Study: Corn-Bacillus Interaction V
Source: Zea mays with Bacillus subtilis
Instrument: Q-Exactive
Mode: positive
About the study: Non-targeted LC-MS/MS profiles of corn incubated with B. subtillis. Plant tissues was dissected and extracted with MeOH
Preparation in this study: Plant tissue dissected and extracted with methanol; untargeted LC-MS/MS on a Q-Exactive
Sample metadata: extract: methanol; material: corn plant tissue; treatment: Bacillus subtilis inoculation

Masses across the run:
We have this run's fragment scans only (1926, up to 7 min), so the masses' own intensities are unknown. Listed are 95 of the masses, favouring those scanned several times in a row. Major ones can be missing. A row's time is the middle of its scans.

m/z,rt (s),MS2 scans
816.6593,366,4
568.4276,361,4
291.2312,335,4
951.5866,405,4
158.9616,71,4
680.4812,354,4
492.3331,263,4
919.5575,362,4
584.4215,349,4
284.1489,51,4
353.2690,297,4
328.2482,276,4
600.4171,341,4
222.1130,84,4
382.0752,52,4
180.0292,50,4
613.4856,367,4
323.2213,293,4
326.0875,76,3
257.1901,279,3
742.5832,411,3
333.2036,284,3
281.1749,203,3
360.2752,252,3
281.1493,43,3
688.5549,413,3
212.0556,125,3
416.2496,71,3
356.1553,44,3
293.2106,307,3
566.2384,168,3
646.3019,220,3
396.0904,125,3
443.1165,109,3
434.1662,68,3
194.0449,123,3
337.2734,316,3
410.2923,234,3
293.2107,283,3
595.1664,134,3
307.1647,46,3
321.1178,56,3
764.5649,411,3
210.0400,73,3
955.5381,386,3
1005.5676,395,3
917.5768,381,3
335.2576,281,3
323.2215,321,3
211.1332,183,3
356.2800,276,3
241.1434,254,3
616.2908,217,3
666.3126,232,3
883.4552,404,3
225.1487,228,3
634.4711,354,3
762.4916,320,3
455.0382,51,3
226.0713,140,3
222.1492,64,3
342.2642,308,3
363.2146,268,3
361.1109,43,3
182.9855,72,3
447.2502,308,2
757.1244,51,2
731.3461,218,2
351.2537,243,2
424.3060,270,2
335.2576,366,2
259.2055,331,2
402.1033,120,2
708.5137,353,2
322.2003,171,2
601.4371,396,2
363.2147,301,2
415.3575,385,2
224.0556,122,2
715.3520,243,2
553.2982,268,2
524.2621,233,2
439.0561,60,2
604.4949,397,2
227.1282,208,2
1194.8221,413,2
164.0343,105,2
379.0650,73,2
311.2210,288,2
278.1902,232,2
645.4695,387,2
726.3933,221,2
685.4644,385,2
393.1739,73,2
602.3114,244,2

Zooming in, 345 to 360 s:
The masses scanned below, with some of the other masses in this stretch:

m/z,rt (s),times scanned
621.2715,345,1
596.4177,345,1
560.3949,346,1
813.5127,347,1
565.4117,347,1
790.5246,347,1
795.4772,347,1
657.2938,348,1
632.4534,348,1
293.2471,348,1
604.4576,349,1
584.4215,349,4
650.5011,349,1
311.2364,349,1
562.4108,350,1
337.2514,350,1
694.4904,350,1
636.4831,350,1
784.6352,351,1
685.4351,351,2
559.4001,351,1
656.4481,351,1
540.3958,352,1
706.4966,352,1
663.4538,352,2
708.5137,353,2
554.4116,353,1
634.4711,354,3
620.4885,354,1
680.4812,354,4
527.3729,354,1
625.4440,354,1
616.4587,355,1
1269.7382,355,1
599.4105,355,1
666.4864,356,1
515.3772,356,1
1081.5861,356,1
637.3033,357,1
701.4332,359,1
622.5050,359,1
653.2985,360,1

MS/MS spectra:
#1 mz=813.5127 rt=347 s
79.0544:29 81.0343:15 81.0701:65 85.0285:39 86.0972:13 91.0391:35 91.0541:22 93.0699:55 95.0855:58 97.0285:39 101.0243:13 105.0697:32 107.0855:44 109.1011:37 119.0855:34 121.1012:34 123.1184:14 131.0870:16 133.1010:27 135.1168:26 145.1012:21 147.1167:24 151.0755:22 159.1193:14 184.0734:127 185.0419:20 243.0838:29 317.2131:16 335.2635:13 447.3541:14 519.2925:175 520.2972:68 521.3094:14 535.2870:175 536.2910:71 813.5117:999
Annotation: Low-mass fragments fit 147.1167 C11H15+, 145.1012 C11H13+, 135.1168 C10H15+, 119.0855 C9H11+, 109.1011 C8H13+, 107.0855 C8H11+, 105.0697 C8H9+, 101.0243 C4H5O3+, 95.0855 C7H11+, 93.0699 C7H9+, 91.0541 C7H7+, 91.0391 C3H7O3+, 86.0972 C5H12N+, 85.0285 C4H5O2+, 81.0701 C6H9+, 81.0343 C5H5O+, 79.0544 C6H7+. Formula: undetermined. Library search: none.

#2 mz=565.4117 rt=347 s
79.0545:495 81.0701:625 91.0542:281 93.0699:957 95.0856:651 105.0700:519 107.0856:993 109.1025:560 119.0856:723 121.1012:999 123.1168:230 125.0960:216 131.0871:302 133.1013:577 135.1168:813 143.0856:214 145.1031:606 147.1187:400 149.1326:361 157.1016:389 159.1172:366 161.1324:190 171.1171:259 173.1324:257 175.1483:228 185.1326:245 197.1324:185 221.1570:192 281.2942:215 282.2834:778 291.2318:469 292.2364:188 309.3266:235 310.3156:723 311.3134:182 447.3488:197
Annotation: Tentative composition C33H57O7+. A better scan would help confirm this. Estimated probability 0.62.
Fragment ions:
447.3488 C28H47O4+ (loss of C5H10O3)
291.2318 C19H31O2+
197.1324 C15H17+
185.1326 C14H17+
175.1483 C13H19+
173.1324 C13H17+
171.1171 C13H15+
161.1324 C12H17+
159.1172 C12H15+
157.1016 C12H13+
149.1326 C11H17+
143.0856 C11H11+
135.1168 C10H15+
125.0960 C8H13O+
123.1168 C9H15+
119.0856 C9H11+
107.0856 C8H11+
105.0700 C8H9+
95.0856 C7H11+
93.0699 C7H9+
91.0542 C7H7+
81.0701 C6H9+
79.0545 C6H7+

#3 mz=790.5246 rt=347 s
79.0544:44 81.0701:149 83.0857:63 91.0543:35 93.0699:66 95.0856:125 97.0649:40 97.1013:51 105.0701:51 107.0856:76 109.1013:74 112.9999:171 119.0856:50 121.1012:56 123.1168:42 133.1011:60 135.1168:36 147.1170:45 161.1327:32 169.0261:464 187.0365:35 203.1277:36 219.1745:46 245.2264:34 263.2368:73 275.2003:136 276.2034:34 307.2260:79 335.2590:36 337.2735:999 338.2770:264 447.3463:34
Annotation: Low-mass fragments fit 109.1013 C8H13+, 107.0856 C8H11+, 105.0701 C8H9+, 97.1013 C7H13+, 95.0856 C7H11+, 93.0699 C7H9+, 83.0857 C6H11+, 81.0701 C6H9+. Formula: undetermined. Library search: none.

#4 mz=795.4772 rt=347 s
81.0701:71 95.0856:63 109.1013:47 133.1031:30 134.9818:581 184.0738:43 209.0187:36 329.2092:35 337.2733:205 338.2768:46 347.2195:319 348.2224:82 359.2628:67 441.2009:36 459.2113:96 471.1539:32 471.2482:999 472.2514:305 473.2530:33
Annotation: Low-mass fragments fit 95.0856 C7H11+, 81.0701 C6H9+. Formula: undetermined. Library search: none.

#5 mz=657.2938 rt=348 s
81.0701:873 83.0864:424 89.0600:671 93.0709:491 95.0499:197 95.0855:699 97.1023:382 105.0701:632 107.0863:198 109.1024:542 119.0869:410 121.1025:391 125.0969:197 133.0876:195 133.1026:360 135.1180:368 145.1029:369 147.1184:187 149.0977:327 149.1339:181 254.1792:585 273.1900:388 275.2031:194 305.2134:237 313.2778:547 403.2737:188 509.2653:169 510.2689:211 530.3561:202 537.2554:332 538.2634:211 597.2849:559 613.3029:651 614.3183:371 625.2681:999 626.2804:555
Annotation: Tentative composition C36H41N4O8+. A better scan would help confirm this. Estimated probability 0.73.
Structure candidates for C36H40N4O8 [M+H]+, most likely first:
Cc1c2[nH]c(c1CCC(=O)O)C=c1[nH]c(c(CCC(=O)O)c1C)=Cc1[nH]c(c(CCC(=O)O)c1C)C=c1[nH]c(c(CCC(=O)O)c1C)=C2 0.27
COC(=O)Cc1c(CC(=O)OC)c2cc3nc(cc4[nH]c(cc5nc(cc1[nH]2)C(C)(C)C=5)c(CC(=O)OC)c4CC(=O)OC)C(C)(C)C=3 0.08
Cc1c2[nH]c(c1CCC(=O)O)C=c1[nH]c(c(CCC(=O)O)c1C)=Cc1[nH]c(c(C)c1CCC(=O)O)C=c1[nH]c(c(CCC(=O)O)c1C)=C2 0.03
other 0.62
Fragment ions:
625.2681 C35H37N4O7+ (loss of CH4O)
613.3029 C35H41N4O6+ (loss of CO2)
597.2849 C35H39N3O6+•
509.2653 C29H37N2O6+ (loss of C7H4N2O2)
403.2737 C27H35N2O+
305.2134 C22H27N+•
254.1792 C17H22N2+•
125.0969 C8H13O+
107.0863 C8H11+
105.0701 C8H9+
95.0855 C7H11+
95.0499 C6H7O+
93.0709 C7H9+
83.0864 C6H11+
81.0701 C6H9+

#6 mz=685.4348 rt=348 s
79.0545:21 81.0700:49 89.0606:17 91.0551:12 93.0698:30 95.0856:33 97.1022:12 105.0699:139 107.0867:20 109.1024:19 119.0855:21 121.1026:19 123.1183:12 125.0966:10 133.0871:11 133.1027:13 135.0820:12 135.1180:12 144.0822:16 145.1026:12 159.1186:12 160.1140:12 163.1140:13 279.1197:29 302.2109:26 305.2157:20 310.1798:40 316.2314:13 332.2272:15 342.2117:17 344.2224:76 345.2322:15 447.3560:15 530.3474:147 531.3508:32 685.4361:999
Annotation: Likely Tris(2,4-di-tert-butylphenyl)phosphate, CC(C)(C)c1ccc(OP(=O)(Oc2ccc(C(C)(C)C)cc2C(C)(C)C)Oc2ccc(C(C)(C)C)cc2C(C)(C)C)c(C(C)(C)C)c1 (C42H63O4P, [M+Na]+). Estimated probability 0.78. Class: Organic phosphoric acids and derivatives. Another ion of the same compound would help confirm this.
Fragment ions:
685.4361 C42H63NaO4P+ (precursor)
530.3474 C30H52NaO4P+•
125.0966 C8H13O+
119.0855 C9H11+
105.0699 C8H9+
97.1022 C7H13+
95.0856 C7H11+
93.0698 C7H9+
91.0551 C7H7+
81.0700 C6H9+
79.0545 C6H7+

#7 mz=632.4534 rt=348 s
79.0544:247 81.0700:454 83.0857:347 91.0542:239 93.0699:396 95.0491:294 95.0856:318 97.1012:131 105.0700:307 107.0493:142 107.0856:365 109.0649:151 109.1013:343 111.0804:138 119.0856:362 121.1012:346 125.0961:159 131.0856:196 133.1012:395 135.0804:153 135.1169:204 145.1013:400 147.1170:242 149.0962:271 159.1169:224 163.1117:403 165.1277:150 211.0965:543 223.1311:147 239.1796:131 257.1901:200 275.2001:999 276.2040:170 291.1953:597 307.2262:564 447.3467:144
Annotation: Ranked ion formulas (unconfirmed): C37H62NO7+ 0.58. Under C37H62NO7+: fragment formulas: 447.3467 C28H47O4+, 307.2262 C19H31O3+, 291.1953 C18H27O3+, 275.2001 C18H27O2+, 257.1901 C18H25O+, 239.1796 C18H23+, 211.0965 C11H15O4+, 165.1277 C11H17O+, 163.1117 C11H15O+, 159.1169 C12H15+, 149.0962 C10H13O+, 147.1170 C11H15+, 145.1013 C11H13+, 135.1169 C10H15+, 135.0804 C9H11O+, 131.0856 C10H11+, 125.0961 C8H13O+, 119.0856 C9H11+, 111.0804 C7H11O+, 109.1013 C8H13+, 109.0649 C7H9O+, 107.0856 C8H11+, 107.0493 C7H7O+, 105.0700 C8H9+, 97.1012 C7H13+, 95.0856 C7H11+, 95.0491 C6H7O+, 93.0699 C7H9+, 91.0542 C7H7+, 83.0857 C6H11+, 81.0700 C6H9+, 79.0544 C6H7+. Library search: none.

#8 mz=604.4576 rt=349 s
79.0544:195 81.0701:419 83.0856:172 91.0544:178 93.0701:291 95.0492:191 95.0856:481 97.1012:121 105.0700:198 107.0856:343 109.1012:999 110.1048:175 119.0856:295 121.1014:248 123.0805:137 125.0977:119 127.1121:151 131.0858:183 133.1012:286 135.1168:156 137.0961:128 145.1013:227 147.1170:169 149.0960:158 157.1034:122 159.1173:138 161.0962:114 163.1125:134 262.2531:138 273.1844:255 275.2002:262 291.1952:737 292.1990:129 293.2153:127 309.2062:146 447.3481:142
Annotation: Ranked ion formulas (unconfirmed): C36H62NO6+ 0.63. The first would be C36H58O6 as [M+NH4]+. Under C36H62NO6+: assigned product ions: 447.3481 C28H47O4+, 309.2062 C18H29O4+, 291.1952 C18H27O3+, 275.2002 C18H27O2+, 273.1844 C18H25O2+, 262.2531 C18H32N+, 163.1125 C11H15O+, 161.0962 C11H13O+, 159.1173 C12H15+, 149.0960 C10H13O+, 147.1170 C11H15+, 145.1013 C11H13+, 137.0961 C9H13O+, 135.1168 C10H15+, 131.0858 C10H11+, 127.1121 C8H15O+, 123.0805 C8H11O+, 119.0856 C9H11+, 109.1012 C8H13+, 107.0856 C8H11+, 105.0700 C8H9+, 97.1012 C7H13+, 95.0856 C7H11+, 95.0492 C6H7O+, 93.0701 C7H9+, 91.0544 C7H7+, 83.0856 C6H11+, 81.0701 C6H9+, 79.0544 C6H7+. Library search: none. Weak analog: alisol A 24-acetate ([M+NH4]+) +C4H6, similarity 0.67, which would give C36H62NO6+.

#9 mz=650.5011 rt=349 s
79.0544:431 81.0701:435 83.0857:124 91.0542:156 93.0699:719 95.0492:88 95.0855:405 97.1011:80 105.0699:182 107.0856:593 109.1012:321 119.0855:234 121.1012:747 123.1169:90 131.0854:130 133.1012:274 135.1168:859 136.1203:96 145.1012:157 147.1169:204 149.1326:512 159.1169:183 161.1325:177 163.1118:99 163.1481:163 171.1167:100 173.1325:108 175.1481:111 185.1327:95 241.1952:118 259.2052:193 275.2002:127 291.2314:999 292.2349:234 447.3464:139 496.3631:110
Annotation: Low-mass fragments fit 173.1325 C13H17+, 171.1167 C13H15+, 163.1481 C12H19+, 161.1325 C12H17+, 159.1169 C12H15+, 149.1326 C11H17+, 147.1169 C11H15+, 145.1012 C11H13+, 135.1168 C10H15+, 131.0854 C10H11+, 123.1169 C9H15+, 119.0855 C9H11+, 109.1012 C8H13+, 107.0856 C8H11+, 105.0699 C8H9+, 97.1011 C7H13+, 95.0855 C7H11+, 93.0699 C7H9+, 91.0542 C7H7+, 83.0857 C6H11+, 81.0701 C6H9+, 79.0544 C6H7+. Ranked ion formulas (unconfirmed): C38H68NO7+ 0.45. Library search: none.

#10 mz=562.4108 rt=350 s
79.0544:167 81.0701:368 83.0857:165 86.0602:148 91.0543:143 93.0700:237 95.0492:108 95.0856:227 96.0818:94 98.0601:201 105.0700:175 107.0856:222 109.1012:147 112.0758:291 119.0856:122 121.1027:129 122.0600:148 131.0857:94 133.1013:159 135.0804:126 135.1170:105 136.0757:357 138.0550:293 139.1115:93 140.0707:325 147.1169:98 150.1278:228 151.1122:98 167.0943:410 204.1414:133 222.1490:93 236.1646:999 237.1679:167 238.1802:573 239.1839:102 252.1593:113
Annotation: Tentative composition C33H56NO6+. Estimated probability 0.76.
Fragment ions:
252.1593 C14H22NO3+
238.1802 C14H24NO2+
236.1646 C14H22NO2+
222.1490 C13H20NO2+
167.0943 C9H13NO2+•
151.1122 C10H15O+
150.1278 C10H16N+
147.1169 C11H15+
140.0707 C7H10NO2+
139.1115 C9H15O+
138.0550 C7H8NO2+
136.0757 C8H10NO+
135.1170 C10H15+
135.0804 C9H11O+
131.0857 C10H11+
122.0600 C7H8NO+
119.0856 C9H11+
112.0758 C6H10NO+
109.1012 C8H13+
107.0856 C8H11+
105.0700 C8H9+
98.0601 C5H8NO+
95.0856 C7H11+
95.0492 C6H7O+
93.0700 C7H9+
91.0543 C7H7+
86.0602 C4H8NO+
83.0857 C6H11+
81.0701 C6H9+
79.0544 C6H7+

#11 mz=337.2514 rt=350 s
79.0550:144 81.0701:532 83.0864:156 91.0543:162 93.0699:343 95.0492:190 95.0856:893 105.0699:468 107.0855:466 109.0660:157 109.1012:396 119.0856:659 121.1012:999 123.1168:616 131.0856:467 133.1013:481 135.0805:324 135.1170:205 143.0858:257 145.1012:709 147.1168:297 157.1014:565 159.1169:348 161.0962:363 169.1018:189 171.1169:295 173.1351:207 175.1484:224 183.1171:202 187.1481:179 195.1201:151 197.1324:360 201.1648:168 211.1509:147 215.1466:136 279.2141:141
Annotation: Tentative composition C24H33O+. Estimated probability 0.77.
Fragment ions:
201.1648 C15H21+ (loss of C9H12O)
197.1324 C15H17+ (loss of C9H16O)
187.1481 C14H19+ (loss of C10H14O)
183.1171 C14H15+ (loss of C10H18O)
175.1484 C13H19+ (loss of C11H14O)
171.1169 C13H15+ (loss of C11H18O)
169.1018 C13H13+ (loss of C11H20O)
161.0962 C11H13O+ (loss of C13H20)
159.1169 C12H15+ (loss of C12H18O)
157.1014 C12H13+ (loss of C12H20O)
147.1168 C11H15+ (loss of C13H18O)
145.1012 C11H13+ (loss of C13H20O)
143.0858 C11H11+ (loss of C13H22O)
135.1170 C10H15+
135.0805 C9H11O+
131.0856 C10H11+
123.1168 C9H15+
119.0856 C9H11+
109.1012 C8H13+
107.0855 C8H11+
105.0699 C8H9+
95.0856 C7H11+
95.0492 C6H7O+
93.0699 C7H9+
91.0543 C7H7+
83.0864 C6H11+
81.0701 C6H9+
79.0550 C6H7+

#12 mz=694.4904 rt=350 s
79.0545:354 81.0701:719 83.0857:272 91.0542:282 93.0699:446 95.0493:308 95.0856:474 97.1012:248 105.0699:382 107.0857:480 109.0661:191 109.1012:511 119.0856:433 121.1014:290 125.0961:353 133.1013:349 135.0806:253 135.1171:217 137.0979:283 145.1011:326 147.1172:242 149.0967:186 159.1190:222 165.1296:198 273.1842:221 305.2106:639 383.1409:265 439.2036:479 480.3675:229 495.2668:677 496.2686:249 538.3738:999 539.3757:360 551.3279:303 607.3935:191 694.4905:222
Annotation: Low-mass fragments fit 149.0967 C10H13O+, 147.1172 C11H15+, 145.1011 C11H13+, 135.1171 C10H15+, 119.0856 C9H11+, 109.1012 C8H13+, 107.0857 C8H11+, 105.0699 C8H9+, 97.1012 C7H13+, 95.0856 C7H11+, 95.0493 C6H7O+, 93.0699 C7H9+, 91.0542 C7H7+, 83.0857 C6H11+, 81.0701 C6H9+, 79.0545 C6H7+. Formula: undetermined. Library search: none.

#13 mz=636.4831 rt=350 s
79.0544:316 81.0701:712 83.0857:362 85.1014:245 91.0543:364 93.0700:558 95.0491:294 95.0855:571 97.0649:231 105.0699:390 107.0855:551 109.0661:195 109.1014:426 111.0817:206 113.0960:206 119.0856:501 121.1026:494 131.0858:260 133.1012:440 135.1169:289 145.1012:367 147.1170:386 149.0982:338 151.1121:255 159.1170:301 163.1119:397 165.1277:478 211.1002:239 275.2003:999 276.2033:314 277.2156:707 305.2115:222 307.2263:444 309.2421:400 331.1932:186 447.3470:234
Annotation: Tentative composition C37H66NO7+. Estimated probability 0.61.
Fragment ions:
447.3470 C28H47O4+ (loss of C9H19NO3)
331.1932 C23H25NO+•
309.2421 C19H33O3+
307.2263 C19H31O3+
305.2115 C19H29O3+
277.2156 C18H29O2+
275.2003 C18H27O2+
211.1002 C14H13NO+•
165.1277 C11H17O+
163.1119 C11H15O+
159.1170 C12H15+
151.1121 C10H15O+
147.1170 C11H15+
145.1012 C11H13+
135.1169 C10H15+
131.0858 C10H11+
119.0856 C9H11+
113.0960 C7H13O+
109.1014 C8H13+
107.0855 C8H11+
105.0699 C8H9+
97.0649 C6H9O+
95.0855 C7H11+
95.0491 C6H7O+
93.0700 C7H9+
91.0543 C7H7+
85.1014 C6H13+
83.0857 C6H11+
81.0701 C6H9+
79.0544 C6H7+

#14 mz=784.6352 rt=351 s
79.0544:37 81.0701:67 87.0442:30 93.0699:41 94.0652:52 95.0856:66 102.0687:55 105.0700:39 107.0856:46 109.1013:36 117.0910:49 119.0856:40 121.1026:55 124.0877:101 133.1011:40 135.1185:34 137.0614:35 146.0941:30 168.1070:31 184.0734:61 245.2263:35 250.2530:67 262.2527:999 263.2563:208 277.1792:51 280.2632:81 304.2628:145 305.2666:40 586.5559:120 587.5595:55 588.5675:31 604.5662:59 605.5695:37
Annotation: Low-mass fragments fit 95.0856 C7H11+, 94.0652 C6H8N+, 81.0701 C6H9+. Formula: undetermined. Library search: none.

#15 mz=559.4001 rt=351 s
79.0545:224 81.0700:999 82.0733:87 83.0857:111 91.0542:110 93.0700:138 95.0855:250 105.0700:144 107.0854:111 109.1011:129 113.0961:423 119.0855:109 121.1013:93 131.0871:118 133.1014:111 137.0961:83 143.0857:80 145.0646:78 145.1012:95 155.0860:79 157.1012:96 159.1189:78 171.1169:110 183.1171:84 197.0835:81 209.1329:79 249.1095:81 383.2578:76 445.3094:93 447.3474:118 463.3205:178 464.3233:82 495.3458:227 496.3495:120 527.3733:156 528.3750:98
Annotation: Tentative composition C32H56NaO6+. Another ion of the same compound would help confirm this. Estimated probability 0.59.
Fragment ions:
527.3733 C31H52NaO5+ (loss of CH4O)
447.3474 C28H47O4+ (loss of C4H9NaO2)
383.2578 C23H36NaO3+ (loss of C9H20O3)
249.1095 C12H18NaO4+
209.1329 C16H17+
183.1171 C14H15+
171.1169 C13H15+
157.1012 C12H13+
155.0860 C12H11+
145.1012 C11H13+
145.0646 C10H9O+
143.0857 C11H11+
137.0961 C9H13O+
119.0855 C9H11+
113.0961 C7H13O+
109.1011 C8H13+
107.0854 C8H11+
105.0700 C8H9+
95.0855 C7H11+
93.0700 C7H9+
91.0542 C7H7+
83.0857 C6H11+
81.0700 C6H9+
79.0545 C6H7+

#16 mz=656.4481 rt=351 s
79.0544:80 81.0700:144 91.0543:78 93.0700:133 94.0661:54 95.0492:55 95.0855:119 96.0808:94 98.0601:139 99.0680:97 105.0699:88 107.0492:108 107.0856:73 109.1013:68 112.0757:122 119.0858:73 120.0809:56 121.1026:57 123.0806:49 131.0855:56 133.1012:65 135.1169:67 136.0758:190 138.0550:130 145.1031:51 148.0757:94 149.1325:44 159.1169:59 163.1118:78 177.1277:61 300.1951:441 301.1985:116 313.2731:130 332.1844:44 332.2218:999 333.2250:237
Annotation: Low-mass fragments fit 159.1169 C12H15+, 135.1169 C10H15+, 131.0855 C10H11+, 120.0809 C8H10N+, 119.0858 C9H11+, 109.1013 C8H13+, 107.0856 C8H11+, 105.0699 C8H9+, 96.0808 C6H10N+, 95.0855 C7H11+, 94.0661 C6H8N+, 93.0700 C7H9+, 91.0543 C7H7+, 81.0700 C6H9+, 79.0544 C6H7+. Ranked ion formulas (unconfirmed): C34H62N3O9+ 0.14. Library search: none.

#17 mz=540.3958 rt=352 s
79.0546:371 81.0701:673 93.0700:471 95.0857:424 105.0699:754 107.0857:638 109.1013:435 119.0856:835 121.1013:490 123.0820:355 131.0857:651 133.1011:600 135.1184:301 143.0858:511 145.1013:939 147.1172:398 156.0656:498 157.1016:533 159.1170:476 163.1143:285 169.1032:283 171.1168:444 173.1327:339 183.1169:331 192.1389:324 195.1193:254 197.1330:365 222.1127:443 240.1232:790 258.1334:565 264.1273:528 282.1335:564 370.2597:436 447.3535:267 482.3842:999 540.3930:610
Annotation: Low-mass fragments fit 173.1327 C13H17+, 171.1168 C13H15+, 159.1170 C12H15+, 157.1016 C12H13+, 147.1172 C11H15+, 145.1013 C11H13+, 143.0858 C11H11+, 131.0857 C10H11+, 119.0856 C9H11+, 109.1013 C8H13+, 107.0857 C8H11+, 105.0699 C8H9+, 95.0857 C7H11+, 93.0700 C7H9+, 81.0701 C6H9+, 79.0546 C6H7+. Formula: undetermined. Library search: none.

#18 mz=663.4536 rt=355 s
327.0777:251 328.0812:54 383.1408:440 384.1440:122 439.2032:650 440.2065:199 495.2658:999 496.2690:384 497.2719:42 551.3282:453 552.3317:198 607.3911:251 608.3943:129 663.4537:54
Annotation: Appears at about the same time as scan 6, and together they fit one molecule, C42H63O4P, as [M+Na]+ there and [M+H]+ here. Neutral formula C42H63O4P ([M+H]+); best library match Tris(2,4-di-tert-butylphenyl)phosphate, SMILES CC(C)(C)c1ccc(OP(=O)(Oc2ccc(C(C)(C)C)cc2C(C)(C)C)Oc2ccc(C(C)(C)C)cc2C(C)(C)C)c(C(C)(C)C)c1. Compound class: Organic phosphoric acids and derivatives.
Fragment ions:
663.4537 C42H64O4P+ (precursor)
607.3911 C38H56O4P+ (loss of C4H8)
551.3282 C34H48O4P+ (loss of C8H16)
495.2658 C30H40O4P+ (loss of C12H24)
439.2032 C26H32O4P+
383.1408 C22H24O4P+
327.0777 C18H16O4P+

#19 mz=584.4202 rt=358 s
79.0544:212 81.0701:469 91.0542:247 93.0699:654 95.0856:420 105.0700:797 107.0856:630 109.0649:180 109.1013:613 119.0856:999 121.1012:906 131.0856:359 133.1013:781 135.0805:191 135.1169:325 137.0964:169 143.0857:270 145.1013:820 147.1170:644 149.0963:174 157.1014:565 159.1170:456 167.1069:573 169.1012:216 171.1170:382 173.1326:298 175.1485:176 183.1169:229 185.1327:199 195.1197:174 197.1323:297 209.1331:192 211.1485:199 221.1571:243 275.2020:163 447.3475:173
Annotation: Low-mass fragments fit 173.1326 C13H17+, 171.1170 C13H15+, 169.1012 C13H13+, 159.1170 C12H15+, 157.1014 C12H13+, 149.0963 C10H13O+, 147.1170 C11H15+, 145.1013 C11H13+, 143.0857 C11H11+, 137.0964 C9H13O+, 135.1169 C10H15+, 131.0856 C10H11+, 119.0856 C9H11+, 109.1013 C8H13+, 107.0856 C8H11+, 105.0700 C8H9+, 95.0856 C7H11+, 93.0699 C7H9+, 91.0542 C7H7+, 81.0701 C6H9+, 79.0544 C6H7+. Formula: undetermined. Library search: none.

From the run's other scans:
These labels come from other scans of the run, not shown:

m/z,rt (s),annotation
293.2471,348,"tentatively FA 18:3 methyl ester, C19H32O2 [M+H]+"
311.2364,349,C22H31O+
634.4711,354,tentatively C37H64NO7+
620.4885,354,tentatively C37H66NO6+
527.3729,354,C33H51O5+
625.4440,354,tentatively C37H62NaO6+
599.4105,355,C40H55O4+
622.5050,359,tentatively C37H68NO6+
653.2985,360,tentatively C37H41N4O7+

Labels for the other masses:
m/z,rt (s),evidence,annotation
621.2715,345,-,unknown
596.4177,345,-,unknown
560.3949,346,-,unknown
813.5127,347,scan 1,unknown
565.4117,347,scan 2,tentatively C33H57O7+
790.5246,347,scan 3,unknown
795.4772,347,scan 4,unknown
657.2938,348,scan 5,tentatively C36H41N4O8+
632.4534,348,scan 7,unknown
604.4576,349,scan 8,unknown
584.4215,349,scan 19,unknown
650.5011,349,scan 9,unknown
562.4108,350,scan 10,tentatively C33H56NO6+
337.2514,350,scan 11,tentatively C24H33O+
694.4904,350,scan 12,unknown
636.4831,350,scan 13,tentatively C37H66NO7+
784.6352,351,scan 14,unknown
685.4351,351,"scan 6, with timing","probably [M+Na]+ of the molecule that gives 663.4538 (putatively Tris(2,4-di-tert-butylphenyl)phosphate), usually a lab contaminant"
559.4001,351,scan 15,tentatively C32H56NaO6+
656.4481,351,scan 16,unknown
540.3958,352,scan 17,unknown
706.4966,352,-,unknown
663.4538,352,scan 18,"putatively Tris(2,4-di-tert-butylphenyl)phosphate, C42H63O4P [M+H]+, usually a lab contaminant"
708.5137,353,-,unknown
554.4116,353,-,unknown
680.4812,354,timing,"probably [M+NH4]+ of the molecule that gives 663.4538 (putatively Tris(2,4-di-tert-butylphenyl)phosphate), usually a lab contaminant"
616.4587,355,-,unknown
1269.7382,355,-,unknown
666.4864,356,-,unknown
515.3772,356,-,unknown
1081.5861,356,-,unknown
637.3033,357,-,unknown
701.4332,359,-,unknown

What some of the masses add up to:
- At 352 s, 3 masses probably come from one molecule, putatively Tris(2,4-di-tert-butylphenyl)phosphate (C42H63O4P), usually a lab contaminant: 663.4538 [M+H]+, 685.4351 [M+Na]+ and 680.4812 [M+NH4]+.